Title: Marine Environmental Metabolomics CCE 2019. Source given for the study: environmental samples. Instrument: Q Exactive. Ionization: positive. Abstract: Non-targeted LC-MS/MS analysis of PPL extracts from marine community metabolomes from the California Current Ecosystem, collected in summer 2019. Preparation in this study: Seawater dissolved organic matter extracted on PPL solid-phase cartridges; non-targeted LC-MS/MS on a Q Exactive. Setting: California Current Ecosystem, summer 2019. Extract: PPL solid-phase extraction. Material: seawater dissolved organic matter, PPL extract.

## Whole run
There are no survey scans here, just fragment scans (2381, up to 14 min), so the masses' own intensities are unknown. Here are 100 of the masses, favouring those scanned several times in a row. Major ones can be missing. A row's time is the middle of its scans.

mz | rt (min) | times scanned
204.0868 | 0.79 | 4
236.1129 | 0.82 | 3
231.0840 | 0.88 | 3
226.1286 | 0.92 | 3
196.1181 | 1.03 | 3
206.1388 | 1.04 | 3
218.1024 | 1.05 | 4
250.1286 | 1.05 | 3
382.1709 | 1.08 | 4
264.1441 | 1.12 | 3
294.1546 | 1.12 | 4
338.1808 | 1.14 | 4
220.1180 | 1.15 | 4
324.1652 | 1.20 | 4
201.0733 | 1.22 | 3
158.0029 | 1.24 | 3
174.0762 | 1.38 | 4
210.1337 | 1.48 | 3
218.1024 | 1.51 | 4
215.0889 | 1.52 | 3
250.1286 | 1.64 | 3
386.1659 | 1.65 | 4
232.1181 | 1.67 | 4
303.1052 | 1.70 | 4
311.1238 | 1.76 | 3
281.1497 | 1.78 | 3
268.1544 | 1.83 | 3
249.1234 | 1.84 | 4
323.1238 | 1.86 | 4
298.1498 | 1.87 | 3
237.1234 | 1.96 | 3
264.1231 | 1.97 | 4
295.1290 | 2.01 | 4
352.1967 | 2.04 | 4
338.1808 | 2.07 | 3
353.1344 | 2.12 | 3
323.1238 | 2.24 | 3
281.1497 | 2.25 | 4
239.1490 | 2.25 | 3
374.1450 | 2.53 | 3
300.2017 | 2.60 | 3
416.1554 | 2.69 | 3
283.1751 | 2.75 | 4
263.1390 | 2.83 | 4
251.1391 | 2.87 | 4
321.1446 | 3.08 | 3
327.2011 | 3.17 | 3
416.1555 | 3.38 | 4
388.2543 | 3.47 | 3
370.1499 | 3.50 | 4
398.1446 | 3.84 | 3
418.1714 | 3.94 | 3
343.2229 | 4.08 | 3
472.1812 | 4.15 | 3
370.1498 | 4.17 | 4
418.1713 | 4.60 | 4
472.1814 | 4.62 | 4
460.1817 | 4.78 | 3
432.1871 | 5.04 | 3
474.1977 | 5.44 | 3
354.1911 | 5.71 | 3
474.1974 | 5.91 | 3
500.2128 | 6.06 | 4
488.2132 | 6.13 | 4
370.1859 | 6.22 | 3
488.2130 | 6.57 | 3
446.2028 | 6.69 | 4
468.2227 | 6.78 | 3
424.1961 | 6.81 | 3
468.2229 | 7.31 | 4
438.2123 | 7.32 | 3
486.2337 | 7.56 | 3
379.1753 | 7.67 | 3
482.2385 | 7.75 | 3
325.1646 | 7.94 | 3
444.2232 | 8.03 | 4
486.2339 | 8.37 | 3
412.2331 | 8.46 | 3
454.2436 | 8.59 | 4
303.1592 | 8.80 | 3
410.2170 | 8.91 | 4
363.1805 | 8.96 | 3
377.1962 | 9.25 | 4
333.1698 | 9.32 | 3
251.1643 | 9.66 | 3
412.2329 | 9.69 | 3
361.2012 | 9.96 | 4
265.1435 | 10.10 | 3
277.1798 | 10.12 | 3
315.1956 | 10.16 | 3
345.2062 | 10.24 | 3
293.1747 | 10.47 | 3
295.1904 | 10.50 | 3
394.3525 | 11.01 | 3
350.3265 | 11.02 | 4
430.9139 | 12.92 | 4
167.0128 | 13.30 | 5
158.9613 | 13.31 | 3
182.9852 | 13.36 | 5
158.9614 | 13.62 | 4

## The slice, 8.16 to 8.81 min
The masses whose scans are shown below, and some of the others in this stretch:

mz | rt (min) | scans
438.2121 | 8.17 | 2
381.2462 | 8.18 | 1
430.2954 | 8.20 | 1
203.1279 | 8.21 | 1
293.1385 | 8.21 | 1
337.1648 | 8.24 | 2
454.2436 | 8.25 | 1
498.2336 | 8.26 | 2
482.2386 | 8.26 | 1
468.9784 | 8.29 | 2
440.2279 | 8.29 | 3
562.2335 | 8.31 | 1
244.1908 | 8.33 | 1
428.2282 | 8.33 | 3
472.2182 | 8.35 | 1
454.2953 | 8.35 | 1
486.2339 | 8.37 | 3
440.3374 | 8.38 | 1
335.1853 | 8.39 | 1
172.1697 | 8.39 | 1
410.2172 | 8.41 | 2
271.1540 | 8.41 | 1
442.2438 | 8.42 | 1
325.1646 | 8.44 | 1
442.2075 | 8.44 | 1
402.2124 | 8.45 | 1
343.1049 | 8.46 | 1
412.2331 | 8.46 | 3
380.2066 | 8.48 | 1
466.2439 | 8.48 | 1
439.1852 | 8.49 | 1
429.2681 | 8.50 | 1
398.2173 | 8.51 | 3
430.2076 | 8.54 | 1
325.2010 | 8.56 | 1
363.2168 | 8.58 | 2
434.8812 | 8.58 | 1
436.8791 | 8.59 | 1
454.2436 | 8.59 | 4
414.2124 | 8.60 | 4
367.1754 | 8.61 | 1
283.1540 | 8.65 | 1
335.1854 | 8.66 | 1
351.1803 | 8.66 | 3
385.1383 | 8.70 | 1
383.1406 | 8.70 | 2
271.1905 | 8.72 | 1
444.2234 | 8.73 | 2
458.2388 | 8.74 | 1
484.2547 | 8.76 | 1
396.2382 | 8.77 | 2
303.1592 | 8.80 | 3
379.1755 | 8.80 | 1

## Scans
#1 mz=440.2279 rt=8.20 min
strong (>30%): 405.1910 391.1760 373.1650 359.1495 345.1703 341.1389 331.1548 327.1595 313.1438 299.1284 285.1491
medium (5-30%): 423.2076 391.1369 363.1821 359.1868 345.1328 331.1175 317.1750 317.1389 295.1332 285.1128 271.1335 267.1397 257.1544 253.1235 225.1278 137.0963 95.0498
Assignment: Ion C22H34NO8+, likely [M+NH4]+ of C22H30O8; structure open.
Peak formulas, by exact mass: 95.0498 = C6H7O+; 137.0963 = C9H13O+; 225.1278 = C16H17O+; 257.1544 = C17H21O2+; 295.1332 = C19H19O3+; 313.1438 = C19H21O4+; 317.1750 = C19H25O4+; 327.1595 = C20H23O4+; 331.1548 = C19H23O5+; 341.1389 = C20H21O5+; 345.1703 = C20H25O5+; 359.1495 = C20H23O6+; 359.1868 = C21H27O5+; 363.1821 = C20H27O6+ loss of C2H7NO2; 373.1650 = C21H25O6+; 391.1760 = C21H27O7+; 405.1910 = C22H29O7+ loss of H2O + NH3

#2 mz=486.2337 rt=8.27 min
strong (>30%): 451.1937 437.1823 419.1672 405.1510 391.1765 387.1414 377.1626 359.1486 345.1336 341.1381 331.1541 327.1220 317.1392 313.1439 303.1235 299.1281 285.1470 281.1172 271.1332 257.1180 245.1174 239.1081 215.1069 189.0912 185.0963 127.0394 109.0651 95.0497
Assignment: Ion C23H36NO10+, likely [M+NH4]+ of C23H32O10; structure open.

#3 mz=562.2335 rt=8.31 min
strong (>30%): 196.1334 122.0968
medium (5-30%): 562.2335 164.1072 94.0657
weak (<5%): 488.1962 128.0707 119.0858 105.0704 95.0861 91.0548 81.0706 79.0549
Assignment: Ranked ion formulas (unconfirmed): C21H40NO16+ 0.56; C34H32N3O5+ 0.19. Under C21H40NO16+: fragment formulas: 196.1334 C11H18NO2+, 164.1072 C10H14NO+, 122.0968 C8H12N+, 94.0657 C6H8N+.

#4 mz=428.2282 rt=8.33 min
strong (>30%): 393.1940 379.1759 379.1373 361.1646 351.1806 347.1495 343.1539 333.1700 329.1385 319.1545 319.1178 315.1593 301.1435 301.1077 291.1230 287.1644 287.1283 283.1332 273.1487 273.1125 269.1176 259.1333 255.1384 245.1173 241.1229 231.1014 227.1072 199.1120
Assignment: Ion C21H34NO8+, likely [M+NH4]+ of C21H30O8; structure open.
Peak formulas, by exact mass: 199.1120 = C14H15O+; 227.1072 = C15H15O2+; 231.1014 = C14H15O3+; 283.1332 = C18H19O3+; 287.1644 = C18H23O3+; 301.1435 = C18H21O4+; 315.1593 = C19H23O4+; 319.1545 = C18H23O5+; 329.1385 = C19H21O5+; 333.1700 = C19H25O5+; 347.1495 = C19H23O6+; 351.1806 = C19H27O6+ loss of C2H7NO2; 379.1759 = C20H27O7+

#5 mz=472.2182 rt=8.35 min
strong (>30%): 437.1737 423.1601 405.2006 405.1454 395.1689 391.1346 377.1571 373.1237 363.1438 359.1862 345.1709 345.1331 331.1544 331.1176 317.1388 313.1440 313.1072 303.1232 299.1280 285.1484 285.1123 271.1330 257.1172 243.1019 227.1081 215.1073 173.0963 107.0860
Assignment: The ion is C22H34NO10+.

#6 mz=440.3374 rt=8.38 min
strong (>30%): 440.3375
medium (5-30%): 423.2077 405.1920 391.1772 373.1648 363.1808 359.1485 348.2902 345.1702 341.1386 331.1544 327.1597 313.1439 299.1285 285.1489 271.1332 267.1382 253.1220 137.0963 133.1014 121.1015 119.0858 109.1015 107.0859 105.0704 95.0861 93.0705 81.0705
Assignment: Ion formula probably C25H46NO5+. This spectrum alone may not be enough to confirm it.

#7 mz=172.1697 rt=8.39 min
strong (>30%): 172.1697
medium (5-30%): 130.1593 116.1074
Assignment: Ion C10H22NO+, likely [M+H]+ of C10H21NO; structure open.
Ranked candidates for C10H21NO [M+H]+: 0.39 N,N-Dibutylacetamide, CCCCN(CCCC)C(C)=O; 0.61 something else
Peak formulas, by exact mass: 116.1074 = C6H14NO+ loss of C4H8; 130.1593 = C8H20N+ loss of C2H2O; 172.1697 = C10H22NO+ precursor

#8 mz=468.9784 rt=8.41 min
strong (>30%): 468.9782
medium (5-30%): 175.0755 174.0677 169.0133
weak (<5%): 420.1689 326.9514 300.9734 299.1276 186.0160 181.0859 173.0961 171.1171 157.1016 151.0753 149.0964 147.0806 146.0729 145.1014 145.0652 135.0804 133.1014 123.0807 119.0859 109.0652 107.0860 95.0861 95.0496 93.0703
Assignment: Low-mass fragments fit 109.0652 C7H9O+, 107.0860 C8H11+.

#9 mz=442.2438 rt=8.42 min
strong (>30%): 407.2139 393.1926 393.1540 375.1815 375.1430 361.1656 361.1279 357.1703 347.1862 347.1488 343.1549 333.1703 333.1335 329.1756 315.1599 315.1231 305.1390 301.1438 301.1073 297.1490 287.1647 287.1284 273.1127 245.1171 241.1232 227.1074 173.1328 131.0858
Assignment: The ion is C22H36NO8+.

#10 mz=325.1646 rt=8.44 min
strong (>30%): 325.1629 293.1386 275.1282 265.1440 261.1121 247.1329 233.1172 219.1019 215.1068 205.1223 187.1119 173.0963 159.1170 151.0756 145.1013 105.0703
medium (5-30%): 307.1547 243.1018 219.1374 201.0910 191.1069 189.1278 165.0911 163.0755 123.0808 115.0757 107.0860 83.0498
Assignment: Mass differences fit H2O to 307.1547, CH4O to 293.1386, C2H4O2 to 265.1440, C6H12O6 to 145.1013. Low-mass fragments fit 173.0963 C12H13O+, 159.1170 C12H15+, 145.1013 C11H13+, 123.0808 C8H11O+, 115.0757 C6H11O2+, 107.0860 C8H11+, 105.0703 C8H9+, 83.0498 C5H7O+.

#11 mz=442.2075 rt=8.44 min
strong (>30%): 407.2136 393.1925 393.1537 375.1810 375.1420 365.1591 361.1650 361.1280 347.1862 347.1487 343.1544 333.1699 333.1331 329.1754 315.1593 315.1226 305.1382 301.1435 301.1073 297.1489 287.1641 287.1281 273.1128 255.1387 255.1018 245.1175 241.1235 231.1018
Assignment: Ion C21H32NO9+, likely [M+NH4]+ of C21H28O9; structure open.

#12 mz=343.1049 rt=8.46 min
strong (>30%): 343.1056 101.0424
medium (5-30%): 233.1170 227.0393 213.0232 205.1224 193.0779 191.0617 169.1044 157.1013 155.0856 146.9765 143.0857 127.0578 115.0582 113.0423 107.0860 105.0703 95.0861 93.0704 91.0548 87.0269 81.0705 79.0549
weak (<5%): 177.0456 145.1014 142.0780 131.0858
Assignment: Low-mass fragments fit 157.1013 C12H13+, 155.0856 C12H11+, 143.0857 C11H11+, 107.0860 C8H11+, 105.0703 C8H9+, 95.0861 C7H11+, 93.0704 C7H9+, 91.0548 C7H7+, 81.0705 C6H9+, 79.0549 C6H7+. Ranked ion formulas (unconfirmed): C17H19N4S2+ 0.15.

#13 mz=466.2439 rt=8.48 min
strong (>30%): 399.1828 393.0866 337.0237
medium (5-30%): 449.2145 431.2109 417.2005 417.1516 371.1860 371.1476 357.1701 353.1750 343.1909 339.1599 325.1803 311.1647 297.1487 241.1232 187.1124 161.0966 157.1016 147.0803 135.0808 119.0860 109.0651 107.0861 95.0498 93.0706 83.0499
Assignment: Ion C24H36NO8+, likely [M+NH4]+ of C24H32O8; structure open.
Peak formulas, by exact mass: 83.0499 = C5H7O+; 93.0706 = C7H9+; 95.0498 = C6H7O+; 107.0861 = C8H11+; 109.0651 = C7H9O+; 119.0860 = C9H11+; 135.0808 = C9H11O+; 147.0803 = C10H11O+; 157.1016 = C12H13+; 161.0966 = C11H13O+; 187.1124 = C13H15O+; 241.1232 = C16H17O2+; 325.1803 = C21H25O3+; 339.1599 = C21H23O4+; 343.1909 = C21H27O4+; 353.1750 = C22H25O4+; 357.1701 = C21H25O5+; 371.1860 = C22H27O5+

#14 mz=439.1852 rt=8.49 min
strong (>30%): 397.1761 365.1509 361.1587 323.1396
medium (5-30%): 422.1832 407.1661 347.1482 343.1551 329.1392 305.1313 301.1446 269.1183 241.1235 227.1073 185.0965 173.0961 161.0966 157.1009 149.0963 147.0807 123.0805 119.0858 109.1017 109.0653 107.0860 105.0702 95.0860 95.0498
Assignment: Mass differences fit C2H2O to 397.1761. Low-mass fragments fit 149.0963 C10H13O+, 123.0805 C8H11O+, 119.0858 C9H11+, 109.1017 C8H13+, 109.0653 C7H9O+, 107.0860 C8H11+, 105.0702 C8H9+, 95.0860 C7H11+, 95.0498 C6H7O+.

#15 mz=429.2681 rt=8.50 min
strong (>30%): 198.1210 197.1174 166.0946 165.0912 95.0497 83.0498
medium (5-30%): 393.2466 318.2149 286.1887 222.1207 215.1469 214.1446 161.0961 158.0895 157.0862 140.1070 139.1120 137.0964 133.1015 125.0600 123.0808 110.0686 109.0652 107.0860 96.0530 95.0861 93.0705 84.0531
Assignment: Ion formula probably C22H38NO7+. The selected precursor is its M+1 isotope peak.

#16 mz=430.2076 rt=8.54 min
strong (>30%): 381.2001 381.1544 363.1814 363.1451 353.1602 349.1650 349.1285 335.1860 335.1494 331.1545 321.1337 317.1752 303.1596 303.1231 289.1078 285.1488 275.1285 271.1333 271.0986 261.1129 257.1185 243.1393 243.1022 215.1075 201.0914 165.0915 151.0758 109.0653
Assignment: Ion formula probably C20H32NO9+. Another ion of the same compound would help confirm this.
Peak formulas, by exact mass: 109.0653 = C7H9O+; 151.0758 = C9H11O2+; 165.0915 = C10H13O2+; 201.0914 = C13H13O2+; 215.1075 = C14H15O2+; 271.1333 = C17H19O3+; 285.1488 = C18H21O3+; 303.1231 = C17H19O5+; 303.1596 = C18H23O4+; 317.1752 = C19H25O4+; 321.1337 = C17H21O6+; 331.1545 = C19H23O5+; 335.1494 = C18H23O6+; 335.1860 = C19H27O5+ loss of CH5NO4; 349.1285 = C18H21O7+; 349.1650 = C19H25O6+; 353.1602 = C18H25O7+ loss of C2H7NO2; 363.1451 = C19H23O7+; 381.1544 = C19H25O8+

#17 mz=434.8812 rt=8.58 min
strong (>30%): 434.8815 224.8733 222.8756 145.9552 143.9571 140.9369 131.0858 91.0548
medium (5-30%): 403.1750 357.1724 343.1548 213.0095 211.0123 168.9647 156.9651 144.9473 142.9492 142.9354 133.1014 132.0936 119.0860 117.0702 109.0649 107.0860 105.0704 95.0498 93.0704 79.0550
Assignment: Low-mass fragments fit 133.1014 C10H13+, 131.0858 C10H11+, 119.0860 C9H11+, 117.0702 C9H9+, 109.0649 C7H9O+, 107.0860 C8H11+, 105.0704 C8H9+, 95.0498 C6H7O+, 93.0704 C7H9+, 91.0548 C7H7+.

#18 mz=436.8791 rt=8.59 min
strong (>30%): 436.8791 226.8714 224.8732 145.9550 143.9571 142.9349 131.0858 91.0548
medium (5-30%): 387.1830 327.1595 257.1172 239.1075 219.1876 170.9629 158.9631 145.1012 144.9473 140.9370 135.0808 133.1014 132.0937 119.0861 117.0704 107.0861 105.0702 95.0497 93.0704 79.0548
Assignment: Low-mass fragments fit 145.1012 C11H13+, 135.0808 C9H11O+, 133.1014 C10H13+, 131.0858 C10H11+, 119.0861 C9H11+, 117.0704 C9H9+, 107.0861 C8H11+, 105.0702 C8H9+, 95.0497 C6H7O+, 93.0704 C7H9+, 91.0548 C7H7+, 79.0548 C6H7+.

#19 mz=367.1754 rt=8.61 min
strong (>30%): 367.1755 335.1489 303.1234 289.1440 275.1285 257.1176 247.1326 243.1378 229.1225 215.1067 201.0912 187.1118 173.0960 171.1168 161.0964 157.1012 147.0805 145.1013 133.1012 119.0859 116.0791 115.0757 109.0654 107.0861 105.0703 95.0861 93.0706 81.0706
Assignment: Ion C19H27O7+, likely [M+H]+ of C19H26O7; structure open.
Peak formulas, by exact mass: 81.0706 = C6H9+; 93.0706 = C7H9+; 95.0861 = C7H11+; 105.0703 = C8H9+; 107.0861 = C8H11+; 109.0654 = C7H9O+; 115.0757 = C6H11O2+; 119.0859 = C9H11+; 133.1012 = C10H13+; 145.1013 = C11H13+; 147.0805 = C10H11O+; 157.1012 = C12H13+; 161.0964 = C11H13O+; 171.1168 = C13H15+; 173.0960 = C12H13O+; 187.1118 = C13H15O+; 201.0912 = C13H13O2+; 215.1067 = C14H15O2+; 229.1225 = C15H17O2+; 243.1378 = C16H19O2+; 257.1176 = C16H17O3+; 275.1285 = C16H19O4+ loss of C3H8O3; 289.1440 = C17H21O4+ loss of C2H6O3; 303.1234 = C17H19O5+; 367.1755 = C19H27O7+ precursor

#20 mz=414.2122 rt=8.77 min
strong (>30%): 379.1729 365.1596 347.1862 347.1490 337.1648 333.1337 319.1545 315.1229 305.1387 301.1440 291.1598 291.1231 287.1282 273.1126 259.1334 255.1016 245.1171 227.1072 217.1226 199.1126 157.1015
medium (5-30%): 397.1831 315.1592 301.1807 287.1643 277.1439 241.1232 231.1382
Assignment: Ion C20H32NO8+, likely [M+NH4]+ of C20H28O8; structure open.
Peak formulas, by exact mass: 157.1015 = C12H13+; 199.1126 = C14H15O+; 217.1226 = C14H17O2+; 227.1072 = C15H15O2+; 231.1382 = C15H19O2+; 277.1439 = C16H21O4+; 287.1282 = C17H19O4+; 287.1643 = C18H23O3+; 291.1598 = C17H23O4+; 301.1440 = C18H21O4+; 301.1807 = C19H25O3+; 305.1387 = C17H21O5+; 315.1229 = C18H19O5+; 315.1592 = C19H23O4+; 319.1545 = C18H23O5+; 333.1337 = C18H21O6+; 337.1648 = C18H25O6+ loss of C2H7NO2; 347.1490 = C19H23O6+; 365.1596 = C19H25O7+

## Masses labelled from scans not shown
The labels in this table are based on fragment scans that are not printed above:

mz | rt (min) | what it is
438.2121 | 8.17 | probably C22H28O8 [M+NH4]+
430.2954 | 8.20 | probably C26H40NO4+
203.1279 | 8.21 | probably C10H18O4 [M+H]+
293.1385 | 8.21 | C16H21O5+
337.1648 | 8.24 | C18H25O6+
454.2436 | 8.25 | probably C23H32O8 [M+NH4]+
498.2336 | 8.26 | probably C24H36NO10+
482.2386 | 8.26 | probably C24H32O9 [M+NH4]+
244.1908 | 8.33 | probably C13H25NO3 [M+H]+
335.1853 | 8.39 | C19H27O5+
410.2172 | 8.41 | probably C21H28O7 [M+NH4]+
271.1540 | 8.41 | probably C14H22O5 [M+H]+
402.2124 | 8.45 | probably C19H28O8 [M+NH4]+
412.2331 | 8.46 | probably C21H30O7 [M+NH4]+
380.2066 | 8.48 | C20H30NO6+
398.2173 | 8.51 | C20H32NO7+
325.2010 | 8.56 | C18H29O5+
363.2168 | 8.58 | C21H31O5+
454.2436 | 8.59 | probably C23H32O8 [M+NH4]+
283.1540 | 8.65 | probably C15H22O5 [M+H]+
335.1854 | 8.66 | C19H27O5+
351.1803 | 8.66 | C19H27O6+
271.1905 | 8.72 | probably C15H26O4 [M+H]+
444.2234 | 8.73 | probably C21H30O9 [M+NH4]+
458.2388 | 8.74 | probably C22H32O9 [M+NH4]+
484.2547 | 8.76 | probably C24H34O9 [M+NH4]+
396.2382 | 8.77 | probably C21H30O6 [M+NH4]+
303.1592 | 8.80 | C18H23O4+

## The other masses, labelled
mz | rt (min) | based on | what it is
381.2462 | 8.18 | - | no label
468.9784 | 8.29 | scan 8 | no label
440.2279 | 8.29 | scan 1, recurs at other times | probably C22H30O8 [M+NH4]+ (perhaps background, or a peak's tail)
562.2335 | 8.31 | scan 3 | no label
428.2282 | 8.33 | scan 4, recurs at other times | probably C21H30O8 [M+NH4]+ (perhaps background, or a peak's tail)
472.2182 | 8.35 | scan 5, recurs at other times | probably C22H34NO10+ (perhaps background, or a peak's tail)
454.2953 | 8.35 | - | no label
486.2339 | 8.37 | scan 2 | probably C23H32O10 [M+NH4]+
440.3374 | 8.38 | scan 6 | tentatively C25H46NO5+
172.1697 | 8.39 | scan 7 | probably C10H21NO [M+H]+
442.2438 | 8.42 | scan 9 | probably C22H36NO8+
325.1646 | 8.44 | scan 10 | no label
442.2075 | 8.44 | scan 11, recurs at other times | probably C21H28O9 [M+NH4]+ (perhaps background, or a peak's tail)
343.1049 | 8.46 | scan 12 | no label
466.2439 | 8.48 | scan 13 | probably C24H32O8 [M+NH4]+
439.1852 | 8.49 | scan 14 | no label
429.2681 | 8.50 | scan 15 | perhaps an isotope peak of C22H38NO7+
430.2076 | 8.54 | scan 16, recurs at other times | tentatively C20H32NO9+ (perhaps background, or a peak's tail)
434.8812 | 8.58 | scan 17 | no label
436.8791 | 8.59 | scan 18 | no label
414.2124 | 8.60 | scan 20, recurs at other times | probably C20H28O8 [M+NH4]+ (perhaps background, or a peak's tail)
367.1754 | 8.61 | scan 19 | probably C19H26O7 [M+H]+
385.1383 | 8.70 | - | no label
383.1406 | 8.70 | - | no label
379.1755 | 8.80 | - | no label